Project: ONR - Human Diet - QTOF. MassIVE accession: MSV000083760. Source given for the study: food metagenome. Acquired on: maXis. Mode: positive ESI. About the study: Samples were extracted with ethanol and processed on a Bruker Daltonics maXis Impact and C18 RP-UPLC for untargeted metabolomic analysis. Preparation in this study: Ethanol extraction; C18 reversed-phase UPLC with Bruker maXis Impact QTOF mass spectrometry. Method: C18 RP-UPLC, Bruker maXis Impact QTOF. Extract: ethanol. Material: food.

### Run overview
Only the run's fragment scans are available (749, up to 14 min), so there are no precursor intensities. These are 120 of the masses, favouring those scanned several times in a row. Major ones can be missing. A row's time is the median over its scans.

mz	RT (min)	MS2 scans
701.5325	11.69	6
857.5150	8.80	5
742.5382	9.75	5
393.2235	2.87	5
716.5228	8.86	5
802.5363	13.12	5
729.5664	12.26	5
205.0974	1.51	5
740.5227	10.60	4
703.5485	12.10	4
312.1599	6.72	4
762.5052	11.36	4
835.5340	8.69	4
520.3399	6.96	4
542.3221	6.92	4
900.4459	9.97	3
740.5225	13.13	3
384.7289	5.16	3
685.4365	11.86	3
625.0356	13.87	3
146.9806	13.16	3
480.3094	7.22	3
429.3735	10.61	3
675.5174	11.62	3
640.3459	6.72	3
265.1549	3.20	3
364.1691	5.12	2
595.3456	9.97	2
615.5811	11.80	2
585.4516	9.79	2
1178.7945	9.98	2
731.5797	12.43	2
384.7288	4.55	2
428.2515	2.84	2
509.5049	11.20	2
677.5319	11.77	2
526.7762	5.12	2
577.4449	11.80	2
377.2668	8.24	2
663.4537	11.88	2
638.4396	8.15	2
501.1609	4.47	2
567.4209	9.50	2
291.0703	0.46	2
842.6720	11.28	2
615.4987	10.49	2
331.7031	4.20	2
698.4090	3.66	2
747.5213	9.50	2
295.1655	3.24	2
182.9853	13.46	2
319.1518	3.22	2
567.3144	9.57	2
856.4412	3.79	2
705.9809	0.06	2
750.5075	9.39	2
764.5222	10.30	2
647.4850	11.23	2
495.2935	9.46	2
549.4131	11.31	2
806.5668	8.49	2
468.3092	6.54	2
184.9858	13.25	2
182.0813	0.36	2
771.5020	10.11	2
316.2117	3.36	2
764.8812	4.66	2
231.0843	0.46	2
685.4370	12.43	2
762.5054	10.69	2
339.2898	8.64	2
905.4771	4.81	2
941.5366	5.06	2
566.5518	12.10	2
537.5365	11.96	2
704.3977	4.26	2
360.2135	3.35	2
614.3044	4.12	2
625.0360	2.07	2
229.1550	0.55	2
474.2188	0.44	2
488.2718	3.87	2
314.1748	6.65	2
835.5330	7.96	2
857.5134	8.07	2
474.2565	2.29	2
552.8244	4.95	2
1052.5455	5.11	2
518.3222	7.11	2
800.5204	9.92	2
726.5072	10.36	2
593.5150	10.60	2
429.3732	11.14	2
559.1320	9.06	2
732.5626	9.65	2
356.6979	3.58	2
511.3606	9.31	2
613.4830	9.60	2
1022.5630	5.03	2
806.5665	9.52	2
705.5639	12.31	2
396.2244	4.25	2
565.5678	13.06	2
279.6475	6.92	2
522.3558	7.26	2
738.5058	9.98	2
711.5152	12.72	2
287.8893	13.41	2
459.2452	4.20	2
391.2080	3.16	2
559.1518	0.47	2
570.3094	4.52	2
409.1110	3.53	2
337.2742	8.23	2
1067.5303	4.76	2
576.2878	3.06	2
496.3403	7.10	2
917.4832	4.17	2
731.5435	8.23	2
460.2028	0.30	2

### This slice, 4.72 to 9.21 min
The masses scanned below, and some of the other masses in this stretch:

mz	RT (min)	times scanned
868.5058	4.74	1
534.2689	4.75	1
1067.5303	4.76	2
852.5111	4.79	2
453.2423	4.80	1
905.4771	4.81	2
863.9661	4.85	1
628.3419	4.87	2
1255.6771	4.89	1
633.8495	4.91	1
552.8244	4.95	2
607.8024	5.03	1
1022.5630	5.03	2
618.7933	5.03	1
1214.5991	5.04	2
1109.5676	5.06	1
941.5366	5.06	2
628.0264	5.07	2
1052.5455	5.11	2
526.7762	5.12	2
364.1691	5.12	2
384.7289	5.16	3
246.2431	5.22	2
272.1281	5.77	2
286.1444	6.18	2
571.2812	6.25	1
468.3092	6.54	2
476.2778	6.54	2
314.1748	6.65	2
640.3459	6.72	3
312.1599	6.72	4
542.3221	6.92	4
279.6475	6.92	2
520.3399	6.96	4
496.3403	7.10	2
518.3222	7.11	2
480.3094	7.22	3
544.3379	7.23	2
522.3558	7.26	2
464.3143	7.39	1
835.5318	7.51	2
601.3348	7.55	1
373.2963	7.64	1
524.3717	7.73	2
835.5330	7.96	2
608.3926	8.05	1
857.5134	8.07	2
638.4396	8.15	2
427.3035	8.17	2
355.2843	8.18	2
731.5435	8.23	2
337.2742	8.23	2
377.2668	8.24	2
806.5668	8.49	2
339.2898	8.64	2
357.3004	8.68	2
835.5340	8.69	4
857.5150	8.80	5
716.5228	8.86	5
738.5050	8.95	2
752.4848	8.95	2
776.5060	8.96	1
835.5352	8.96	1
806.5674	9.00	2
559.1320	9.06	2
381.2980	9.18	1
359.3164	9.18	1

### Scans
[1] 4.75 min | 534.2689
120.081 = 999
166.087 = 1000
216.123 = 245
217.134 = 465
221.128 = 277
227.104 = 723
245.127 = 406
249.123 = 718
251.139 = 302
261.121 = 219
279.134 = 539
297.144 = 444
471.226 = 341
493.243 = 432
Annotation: Small ions: 166.087 C9H12NO2+, 120.081 C8H10N+. Formula: undetermined. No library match.

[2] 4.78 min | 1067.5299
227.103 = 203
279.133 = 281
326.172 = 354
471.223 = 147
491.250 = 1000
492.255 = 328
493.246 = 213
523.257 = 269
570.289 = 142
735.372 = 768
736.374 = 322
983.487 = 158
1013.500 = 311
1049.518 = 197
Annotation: Neutral losses: H2O to 1049.518, 3 H2O to 1013.500. Formula: undetermined. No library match.

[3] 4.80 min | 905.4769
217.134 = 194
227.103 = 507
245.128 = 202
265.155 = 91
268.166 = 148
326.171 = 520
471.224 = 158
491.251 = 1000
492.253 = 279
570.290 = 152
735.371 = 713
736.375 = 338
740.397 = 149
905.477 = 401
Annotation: [M+H]+ of C46H64N8O11; probably CC(NC(=O)C(N)C(C)C)C(=O)N1CCCC1C(=O)NC(Cc1ccccc1)C(=O)N1CCCC1C(=O)NC(CCC(=O)O)C(=O)NC(C(=O)NC(Cc1ccccc1)C(=O)O)C(C)C or a near isomer. (p = 0.78). Class: Carboxylic acids and derivatives.
Peak formulas, by exact mass:
905.477: precursor
740.397: C37H54N7O9+
735.371: C38H51N6O9+
326.171: C15H24N3O5+
268.166: C13H22N3O3+
265.155: C14H21N2O3+
245.128: C14H17N2O2+
227.103: C10H15N2O4+
217.134: C13H17N2O+

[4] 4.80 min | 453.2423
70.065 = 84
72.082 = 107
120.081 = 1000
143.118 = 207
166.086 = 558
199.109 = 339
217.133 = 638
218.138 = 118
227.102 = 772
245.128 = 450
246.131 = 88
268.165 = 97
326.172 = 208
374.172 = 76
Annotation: Small ions: 143.118 C7H15N2O+, 120.081 C8H10N+, 70.065 C4H8N+. Formula: undetermined. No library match.

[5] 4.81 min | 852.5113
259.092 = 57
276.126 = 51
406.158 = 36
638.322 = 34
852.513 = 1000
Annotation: Ion formula probably C45H74NO14+. This scan alone may not settle the call.

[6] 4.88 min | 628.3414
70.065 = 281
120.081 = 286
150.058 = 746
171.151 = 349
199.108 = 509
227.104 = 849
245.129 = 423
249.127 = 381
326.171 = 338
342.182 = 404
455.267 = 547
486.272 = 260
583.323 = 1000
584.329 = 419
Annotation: Small ions: 120.081 C8H10N+, 70.065 C4H8N+. Formula: undetermined. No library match.

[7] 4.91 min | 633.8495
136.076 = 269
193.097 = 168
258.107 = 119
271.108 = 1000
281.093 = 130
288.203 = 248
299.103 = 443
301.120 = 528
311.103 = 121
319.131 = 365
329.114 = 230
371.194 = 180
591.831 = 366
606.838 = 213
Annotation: Neutral losses: HCN to 606.838. Small ions: 136.076 C8H10NO+. Formula: undetermined. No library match.

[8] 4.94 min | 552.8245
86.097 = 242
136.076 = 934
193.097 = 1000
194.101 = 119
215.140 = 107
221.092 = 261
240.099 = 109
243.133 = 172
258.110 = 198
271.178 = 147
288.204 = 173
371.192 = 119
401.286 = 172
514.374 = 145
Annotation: Small ions: 136.076 C8H10NO+, 86.097 C5H12N+. Formula: undetermined. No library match.

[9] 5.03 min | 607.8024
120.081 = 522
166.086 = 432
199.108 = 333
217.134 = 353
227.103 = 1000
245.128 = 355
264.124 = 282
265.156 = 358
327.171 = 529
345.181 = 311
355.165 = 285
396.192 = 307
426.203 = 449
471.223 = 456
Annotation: Small ions: 120.081 C8H10N+. Formula: undetermined. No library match.

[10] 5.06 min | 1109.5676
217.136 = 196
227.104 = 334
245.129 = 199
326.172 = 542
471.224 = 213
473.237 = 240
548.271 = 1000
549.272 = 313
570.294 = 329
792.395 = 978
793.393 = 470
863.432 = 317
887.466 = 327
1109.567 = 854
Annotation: Ion formula probably C57H77N10O13+. (p = 0.69).
Peak formulas, by exact mass:
1109.567: precursor
245.129: C14H17N2O2+
227.104: C11H11N6+
Possible structures for C57H76N10O13 [M+H]+ (probability):
0.14 CC(NC(=O)C(NC(=O)C(N)Cc1ccccc1)C(C)C)C(=O)N1CCCC1C(=O)NC(Cc1ccccc1)C(=O)N1CCCC1C(=O)NC(CCC(=O)O)C(=O)NC(C(=O)NC(Cc1ccccc1)C(=O)NCC(=O)O)C(C)C
0.86 not listed

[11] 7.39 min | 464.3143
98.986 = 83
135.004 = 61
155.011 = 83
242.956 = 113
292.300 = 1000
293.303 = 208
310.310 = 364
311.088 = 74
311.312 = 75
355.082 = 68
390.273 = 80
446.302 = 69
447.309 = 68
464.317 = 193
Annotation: Likely the lipid LPE O-18:2 (C23H46NO6P, [M+H]+). This scan alone may not settle the call. (p = 0.89).
Peak formulas, by exact mass:
464.317: precursor
310.310: C20H40NO+
292.300: C20H38N+
155.011: C3H8O5P+

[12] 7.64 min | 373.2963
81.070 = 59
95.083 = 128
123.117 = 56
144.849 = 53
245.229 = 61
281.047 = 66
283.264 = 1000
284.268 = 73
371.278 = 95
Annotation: Small ions: 123.117 C9H15+, 81.070 C6H9+. Formula: undetermined. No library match.

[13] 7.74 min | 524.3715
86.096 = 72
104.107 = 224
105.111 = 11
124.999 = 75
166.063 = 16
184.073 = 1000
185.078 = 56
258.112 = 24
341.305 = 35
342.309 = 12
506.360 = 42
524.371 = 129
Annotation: Lipid: LPC 18:0 (C26H54NO7P, [M+H]+).
Peak formulas, by exact mass:
524.371: precursor
506.360: C26H53NO6P+ (loss of H2O)
184.073: C5H15NO4P+
124.999: C2H6O4P+
104.107: C5H14NO+
86.096: C5H12N+

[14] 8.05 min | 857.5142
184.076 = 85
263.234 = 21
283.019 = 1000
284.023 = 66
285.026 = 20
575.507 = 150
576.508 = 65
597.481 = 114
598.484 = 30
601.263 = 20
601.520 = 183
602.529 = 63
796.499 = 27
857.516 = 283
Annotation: Ion C43H79NaO13P+, likely [M+Na]+ of C43H79O13P; structure open. (p = 0.99). Class: Glycerophospholipids.
Peak formulas, by exact mass:
857.516: precursor
601.520: C39H69O4+
283.019: C6H13NaO9P+

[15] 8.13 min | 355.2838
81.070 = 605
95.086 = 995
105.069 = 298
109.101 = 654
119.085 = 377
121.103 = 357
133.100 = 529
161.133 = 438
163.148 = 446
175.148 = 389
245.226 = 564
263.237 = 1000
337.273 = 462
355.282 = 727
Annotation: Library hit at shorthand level: MG 18:2 | C21H38O4 | [M+H]+. Belongs to monoacylglycerol.
Peak formulas, by exact mass:
355.282: precursor
337.273: C21H37O3+ (loss of H2O)
263.237: C18H31O+ (loss of C3H8O3)
245.226: C18H29+
175.148: C13H19+
163.148: C12H19+
161.133: C12H17+
119.085: C9H11+
109.101: C8H13+
95.086: C7H11+
81.070: C6H9+

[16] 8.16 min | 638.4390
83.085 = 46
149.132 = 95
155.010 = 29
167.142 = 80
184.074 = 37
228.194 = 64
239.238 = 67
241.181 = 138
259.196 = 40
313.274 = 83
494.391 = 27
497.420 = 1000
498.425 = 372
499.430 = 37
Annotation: Ion formula C32H65NO9P+; adduct and structure open. (p = 1.00). Class: Glycerophospholipids.
Peak formulas, by exact mass:
497.420: C30H57O5+
313.274: C19H37O3+
241.181: C14H25O3+
239.238: C16H31O+
149.132: C11H17+
83.085: C6H11+

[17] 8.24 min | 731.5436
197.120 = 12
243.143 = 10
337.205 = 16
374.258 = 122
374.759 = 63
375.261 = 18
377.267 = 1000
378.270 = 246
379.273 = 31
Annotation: Comes out with scan 15, and together they fit one molecule, C21H38O4, as [M+H]+ there and [2M+Na]+ here. So this ion is probably C42H76NaO8+.
Peak formulas, by exact mass:
377.267: C21H38NaO4+

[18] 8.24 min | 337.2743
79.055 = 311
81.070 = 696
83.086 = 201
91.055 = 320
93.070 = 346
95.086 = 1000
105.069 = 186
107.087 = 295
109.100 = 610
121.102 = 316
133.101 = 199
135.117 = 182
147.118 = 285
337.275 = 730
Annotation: Appears at about the same time as scan 15, and the two masses fit one molecule, C21H38O4, as [M+H]+ there and [M+H-H2O]+ here. Tentatively the lipid MG 18:2 (C21H38O4, [M+H-H2O]+). (p = 0.57).
Peak formulas, by exact mass:
337.275: precursor
147.118: C11H15+
135.117: C10H15+
133.101: C10H13+
121.102: C9H13+
109.100: C8H13+
105.069: C8H9+
95.086: C7H11+
93.070: C7H9+
91.055: C7H7+
83.086: C6H11+
81.070: C6H9+
79.055: C6H7+

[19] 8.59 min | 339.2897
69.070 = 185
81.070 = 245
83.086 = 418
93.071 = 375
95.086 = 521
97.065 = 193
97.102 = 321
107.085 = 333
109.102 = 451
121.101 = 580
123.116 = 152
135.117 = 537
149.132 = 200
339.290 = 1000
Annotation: Ion formula C21H39O3+; adduct and structure open. (p = 1.00).
Peak formulas, by exact mass:
339.290: precursor
149.132: C11H17+
135.117: C10H15+
123.116: C9H15+
121.101: C9H13+
109.102: C8H13+
107.085: C8H11+
97.102: C7H13+
97.065: C6H9O+
95.086: C7H11+
93.071: C7H9+
83.086: C6H11+
81.070: C6H9+
69.070: C5H9+

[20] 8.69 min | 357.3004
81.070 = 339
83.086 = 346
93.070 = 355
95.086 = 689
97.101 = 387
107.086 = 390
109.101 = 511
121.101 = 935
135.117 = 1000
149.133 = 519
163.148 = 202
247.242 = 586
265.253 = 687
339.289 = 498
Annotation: [M+H]+ of MG 18:1, C21H40O4; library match, given at the level the spectrum supports. Compound class: monoacylglycerol.
Peak formulas, by exact mass:
339.289: C21H39O3+ (loss of H2O)
265.253: C18H33O+ (loss of C3H8O3)
247.242: C18H31+
163.148: C12H19+
149.133: C11H17+
135.117: C10H15+
121.101: C9H13+
109.101: C8H13+
107.086: C8H11+
97.101: C7H13+
95.086: C7H11+
93.070: C7H9+
83.086: C6H11+
81.070: C6H9+

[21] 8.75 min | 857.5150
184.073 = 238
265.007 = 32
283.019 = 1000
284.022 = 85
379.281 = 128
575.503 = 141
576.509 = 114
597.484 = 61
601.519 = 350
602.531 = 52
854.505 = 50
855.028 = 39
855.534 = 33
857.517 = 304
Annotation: Ion C43H79NaO13P+, likely [M+Na]+ of C43H79O13P; structure open. (p = 0.96). Class: Glycerophospholipids.
Peak formulas, by exact mass:
857.517: precursor
283.019: C6H13NaO9P+

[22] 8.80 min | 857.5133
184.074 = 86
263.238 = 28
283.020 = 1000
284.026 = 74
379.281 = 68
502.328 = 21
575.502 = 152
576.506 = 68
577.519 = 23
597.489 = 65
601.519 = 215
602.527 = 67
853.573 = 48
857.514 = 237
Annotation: Ion C43H79NaO13P+, likely [M+Na]+ of C43H79O13P; structure open. (p = 0.98). Class: Glycerophospholipids.
Peak formulas, by exact mass:
857.514: precursor
597.489: C39H65O4+
575.502: C35H68NaO4+
379.281: C21H40NaO4+
283.020: C6H13NaO9P+

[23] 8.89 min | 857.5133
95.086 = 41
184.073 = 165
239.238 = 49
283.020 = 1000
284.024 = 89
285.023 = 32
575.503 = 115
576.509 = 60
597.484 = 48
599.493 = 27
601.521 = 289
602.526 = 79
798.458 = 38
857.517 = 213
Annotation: Ion C43H79NaO13P+, likely [M+Na]+ of C43H79O13P; structure open. (p = 0.98).
Peak formulas, by exact mass:
857.517: precursor
601.521: C39H69O4+
283.020: C6H13NaO9P+
95.086: C7H11+

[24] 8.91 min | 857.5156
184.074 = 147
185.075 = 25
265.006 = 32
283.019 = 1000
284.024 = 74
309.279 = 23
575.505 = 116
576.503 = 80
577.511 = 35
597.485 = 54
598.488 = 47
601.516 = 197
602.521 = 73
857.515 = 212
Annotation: Ion C43H79NaO13P+, likely [M+Na]+ of C43H79O13P; structure open. (p = 0.98).
Peak formulas, by exact mass:
857.515: precursor
601.516: C37H70NaO4+
575.505: C37H67O4+
283.019: C6H13NaO9P+

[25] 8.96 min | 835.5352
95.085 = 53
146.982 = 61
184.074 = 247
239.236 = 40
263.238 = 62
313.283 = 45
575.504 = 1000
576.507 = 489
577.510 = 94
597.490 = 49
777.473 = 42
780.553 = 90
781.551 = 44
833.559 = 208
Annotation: Ion C43H80O13P+, likely [M+H]+ of C43H79O13P; structure open. (p = 0.93). Class: Glycerophospholipids.
Peak formulas, by exact mass:
575.504: C37H67O4+
263.238: C18H31O+
95.085: C7H11+

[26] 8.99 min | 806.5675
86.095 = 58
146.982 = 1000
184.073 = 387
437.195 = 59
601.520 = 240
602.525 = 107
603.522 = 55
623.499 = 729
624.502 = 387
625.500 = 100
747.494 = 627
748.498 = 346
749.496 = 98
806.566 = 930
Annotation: Ion formula probably C44H82NNaO8P+. (p = 0.74). Class: Glycerophospholipids.
Peak formulas, by exact mass:
806.566: precursor
747.494: C41H73NaO8P+ (loss of C3H9N)
601.520: C39H69O4+
146.982: C2H5NaO4P+

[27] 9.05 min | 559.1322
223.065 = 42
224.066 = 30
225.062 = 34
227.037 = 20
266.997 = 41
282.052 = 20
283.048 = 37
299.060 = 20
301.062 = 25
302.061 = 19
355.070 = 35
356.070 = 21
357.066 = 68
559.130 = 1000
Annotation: Likely siloxane background ion. This scan alone may not settle the call. (p = 0.93)

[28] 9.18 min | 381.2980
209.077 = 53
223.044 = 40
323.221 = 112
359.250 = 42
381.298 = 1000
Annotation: Ion formula probably C21H42NaO4+.

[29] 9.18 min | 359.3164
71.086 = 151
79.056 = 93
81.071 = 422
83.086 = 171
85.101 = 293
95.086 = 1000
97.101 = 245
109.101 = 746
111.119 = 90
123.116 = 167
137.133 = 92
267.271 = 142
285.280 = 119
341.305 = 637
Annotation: [M+H]+ of C21H42O4. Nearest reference: MG 18:0; the fit is partial. Compound class: monoacylglycerol.
Peak formulas, by exact mass:
341.305: C21H41O3+ (loss of H2O)
285.280: C18H37O2+ (loss of C3H6O2)
137.133: C10H17+
109.101: C8H13+
97.101: C7H13+
95.086: C7H11+
85.101: C6H13+
83.086: C6H11+
81.071: C6H9+
71.086: C5H11+

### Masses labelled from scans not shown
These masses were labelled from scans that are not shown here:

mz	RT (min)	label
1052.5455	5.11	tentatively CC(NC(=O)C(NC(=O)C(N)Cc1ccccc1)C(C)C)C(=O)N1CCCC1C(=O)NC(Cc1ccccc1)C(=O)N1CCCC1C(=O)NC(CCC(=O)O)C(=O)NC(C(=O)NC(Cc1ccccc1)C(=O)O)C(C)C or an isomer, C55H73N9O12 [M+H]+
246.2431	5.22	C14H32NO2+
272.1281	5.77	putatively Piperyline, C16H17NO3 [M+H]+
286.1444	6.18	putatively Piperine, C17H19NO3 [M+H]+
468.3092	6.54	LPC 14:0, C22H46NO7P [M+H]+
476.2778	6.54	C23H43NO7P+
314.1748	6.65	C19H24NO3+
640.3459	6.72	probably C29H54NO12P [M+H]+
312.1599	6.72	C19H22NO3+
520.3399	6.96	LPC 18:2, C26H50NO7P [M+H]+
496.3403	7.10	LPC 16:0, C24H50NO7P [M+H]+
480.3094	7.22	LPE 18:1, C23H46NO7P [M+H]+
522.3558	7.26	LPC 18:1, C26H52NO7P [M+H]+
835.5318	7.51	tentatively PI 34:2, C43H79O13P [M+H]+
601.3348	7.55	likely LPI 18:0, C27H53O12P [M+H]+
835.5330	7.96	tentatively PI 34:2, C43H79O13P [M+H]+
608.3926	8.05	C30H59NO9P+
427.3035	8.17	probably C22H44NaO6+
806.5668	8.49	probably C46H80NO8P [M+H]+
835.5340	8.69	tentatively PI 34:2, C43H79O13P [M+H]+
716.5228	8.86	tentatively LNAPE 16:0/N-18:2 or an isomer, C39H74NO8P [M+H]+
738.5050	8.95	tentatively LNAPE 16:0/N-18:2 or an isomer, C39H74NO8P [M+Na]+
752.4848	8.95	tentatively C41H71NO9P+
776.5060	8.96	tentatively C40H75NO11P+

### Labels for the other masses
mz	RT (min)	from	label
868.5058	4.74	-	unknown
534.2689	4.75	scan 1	unknown
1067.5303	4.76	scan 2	unknown
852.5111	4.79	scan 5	tentatively C45H74NO14+
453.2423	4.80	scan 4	unknown
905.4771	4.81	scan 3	likely CC(NC(=O)C(N)C(C)C)C(=O)N1CCCC1C(=O)NC(Cc1ccccc1)C(=O)N1CCCC1C(=O)NC(CCC(=O)O)C(=O)NC(C(=O)NC(Cc1ccccc1)C(=O)O)C(C)C or an isomer, C46H64N8O11 [M+H]+
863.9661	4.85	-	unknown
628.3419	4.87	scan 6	unknown
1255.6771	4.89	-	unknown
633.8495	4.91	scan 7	unknown
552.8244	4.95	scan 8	unknown
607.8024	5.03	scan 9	unknown
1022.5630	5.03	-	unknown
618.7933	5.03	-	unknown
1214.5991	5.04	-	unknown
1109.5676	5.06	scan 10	tentatively C57H77N10O13+
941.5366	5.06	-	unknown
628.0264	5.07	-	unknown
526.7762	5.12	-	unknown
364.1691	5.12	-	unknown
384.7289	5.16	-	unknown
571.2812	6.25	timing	probably [2M+H]+ of the molecule that gives 286.1444 (putatively Piperine)
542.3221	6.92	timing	probably [M+Na]+ of the molecule that gives 520.3399 (LPC 18:2)
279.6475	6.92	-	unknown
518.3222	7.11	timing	probably [M+Na]+ of the molecule that gives 496.3403 (LPC 16:0)
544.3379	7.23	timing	probably [M+Na]+ of the molecule that gives 522.3558 (LPC 18:1)
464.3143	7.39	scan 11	likely LPE O-18:2, C23H46NO6P [M+H]+
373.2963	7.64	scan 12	unknown
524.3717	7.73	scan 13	LPC 18:0, C26H54NO7P [M+H]+
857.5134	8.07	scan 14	probably C43H79O13P [M+Na]+
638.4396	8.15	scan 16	C32H65NO9P+
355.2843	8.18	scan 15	putatively MG 18:2, C21H38O4 [M+H]+
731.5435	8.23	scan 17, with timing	probably [2M+Na]+ of the molecule that gives 355.2843 (putatively MG 18:2)
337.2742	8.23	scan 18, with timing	probably [M+H-H2O]+ of the molecule that gives 355.2843 (putatively MG 18:2)
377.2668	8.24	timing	probably [M+Na]+ of the molecule that gives 355.2843 (putatively MG 18:2)
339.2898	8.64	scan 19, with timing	probably [M+H-H2O]+ of the molecule that gives 357.3004 (putatively MG 18:1)
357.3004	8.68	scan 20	putatively MG 18:1, C21H40O4 [M+H]+
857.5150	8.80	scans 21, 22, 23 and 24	probably C43H79O13P [M+Na]+
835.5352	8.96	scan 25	probably C43H79O13P [M+H]+
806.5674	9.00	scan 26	tentatively C44H82NNaO8P+
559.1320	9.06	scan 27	probably a siloxane background ion
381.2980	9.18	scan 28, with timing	probably [M+Na]+ of the molecule that gives 359.3164 (tentatively MG 18:0 or an isomer)
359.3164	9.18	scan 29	tentatively MG 18:0 or an isomer, C21H42O4 [M+H]+

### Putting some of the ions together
- At 6.18 min, 2 masses probably come from one molecule, putatively Piperine (C17H19NO3): 286.1444 [M+H]+ and 571.2812 [2M+H]+.
- At 6.96 min, 2 masses probably come from one molecule, LPC 18:2 (C26H50NO7P): 520.3399 [M+H]+ and 542.3221 [M+Na]+.
- At 7.10 min, 2 masses probably come from one molecule, LPC 16:0 (C24H50NO7P): 496.3403 [M+H]+ and 518.3222 [M+Na]+.
- At 7.26 min, 2 masses probably come from one molecule, LPC 18:1 (C26H52NO7P): 522.3558 [M+H]+ and 544.3379 [M+Na]+.
- At 8.18 min, 4 masses probably come from one molecule, putatively MG 18:2 (C21H38O4): 355.2843 [M+H]+, 377.2668 [M+Na]+, 337.2742 [M+H-H2O]+ and 731.5435 [2M+Na]+.
- At 8.68 min, 2 masses probably come from one molecule, putatively MG 18:1 (C21H40O4): 357.3004 [M+H]+ and 339.2898 [M+H-H2O]+.
- At 9.18 min, 2 masses probably come from one molecule, tentatively MG 18:0 or an isomer (C21H42O4): 359.3164 [M+H]+ and 381.2980 [M+Na]+.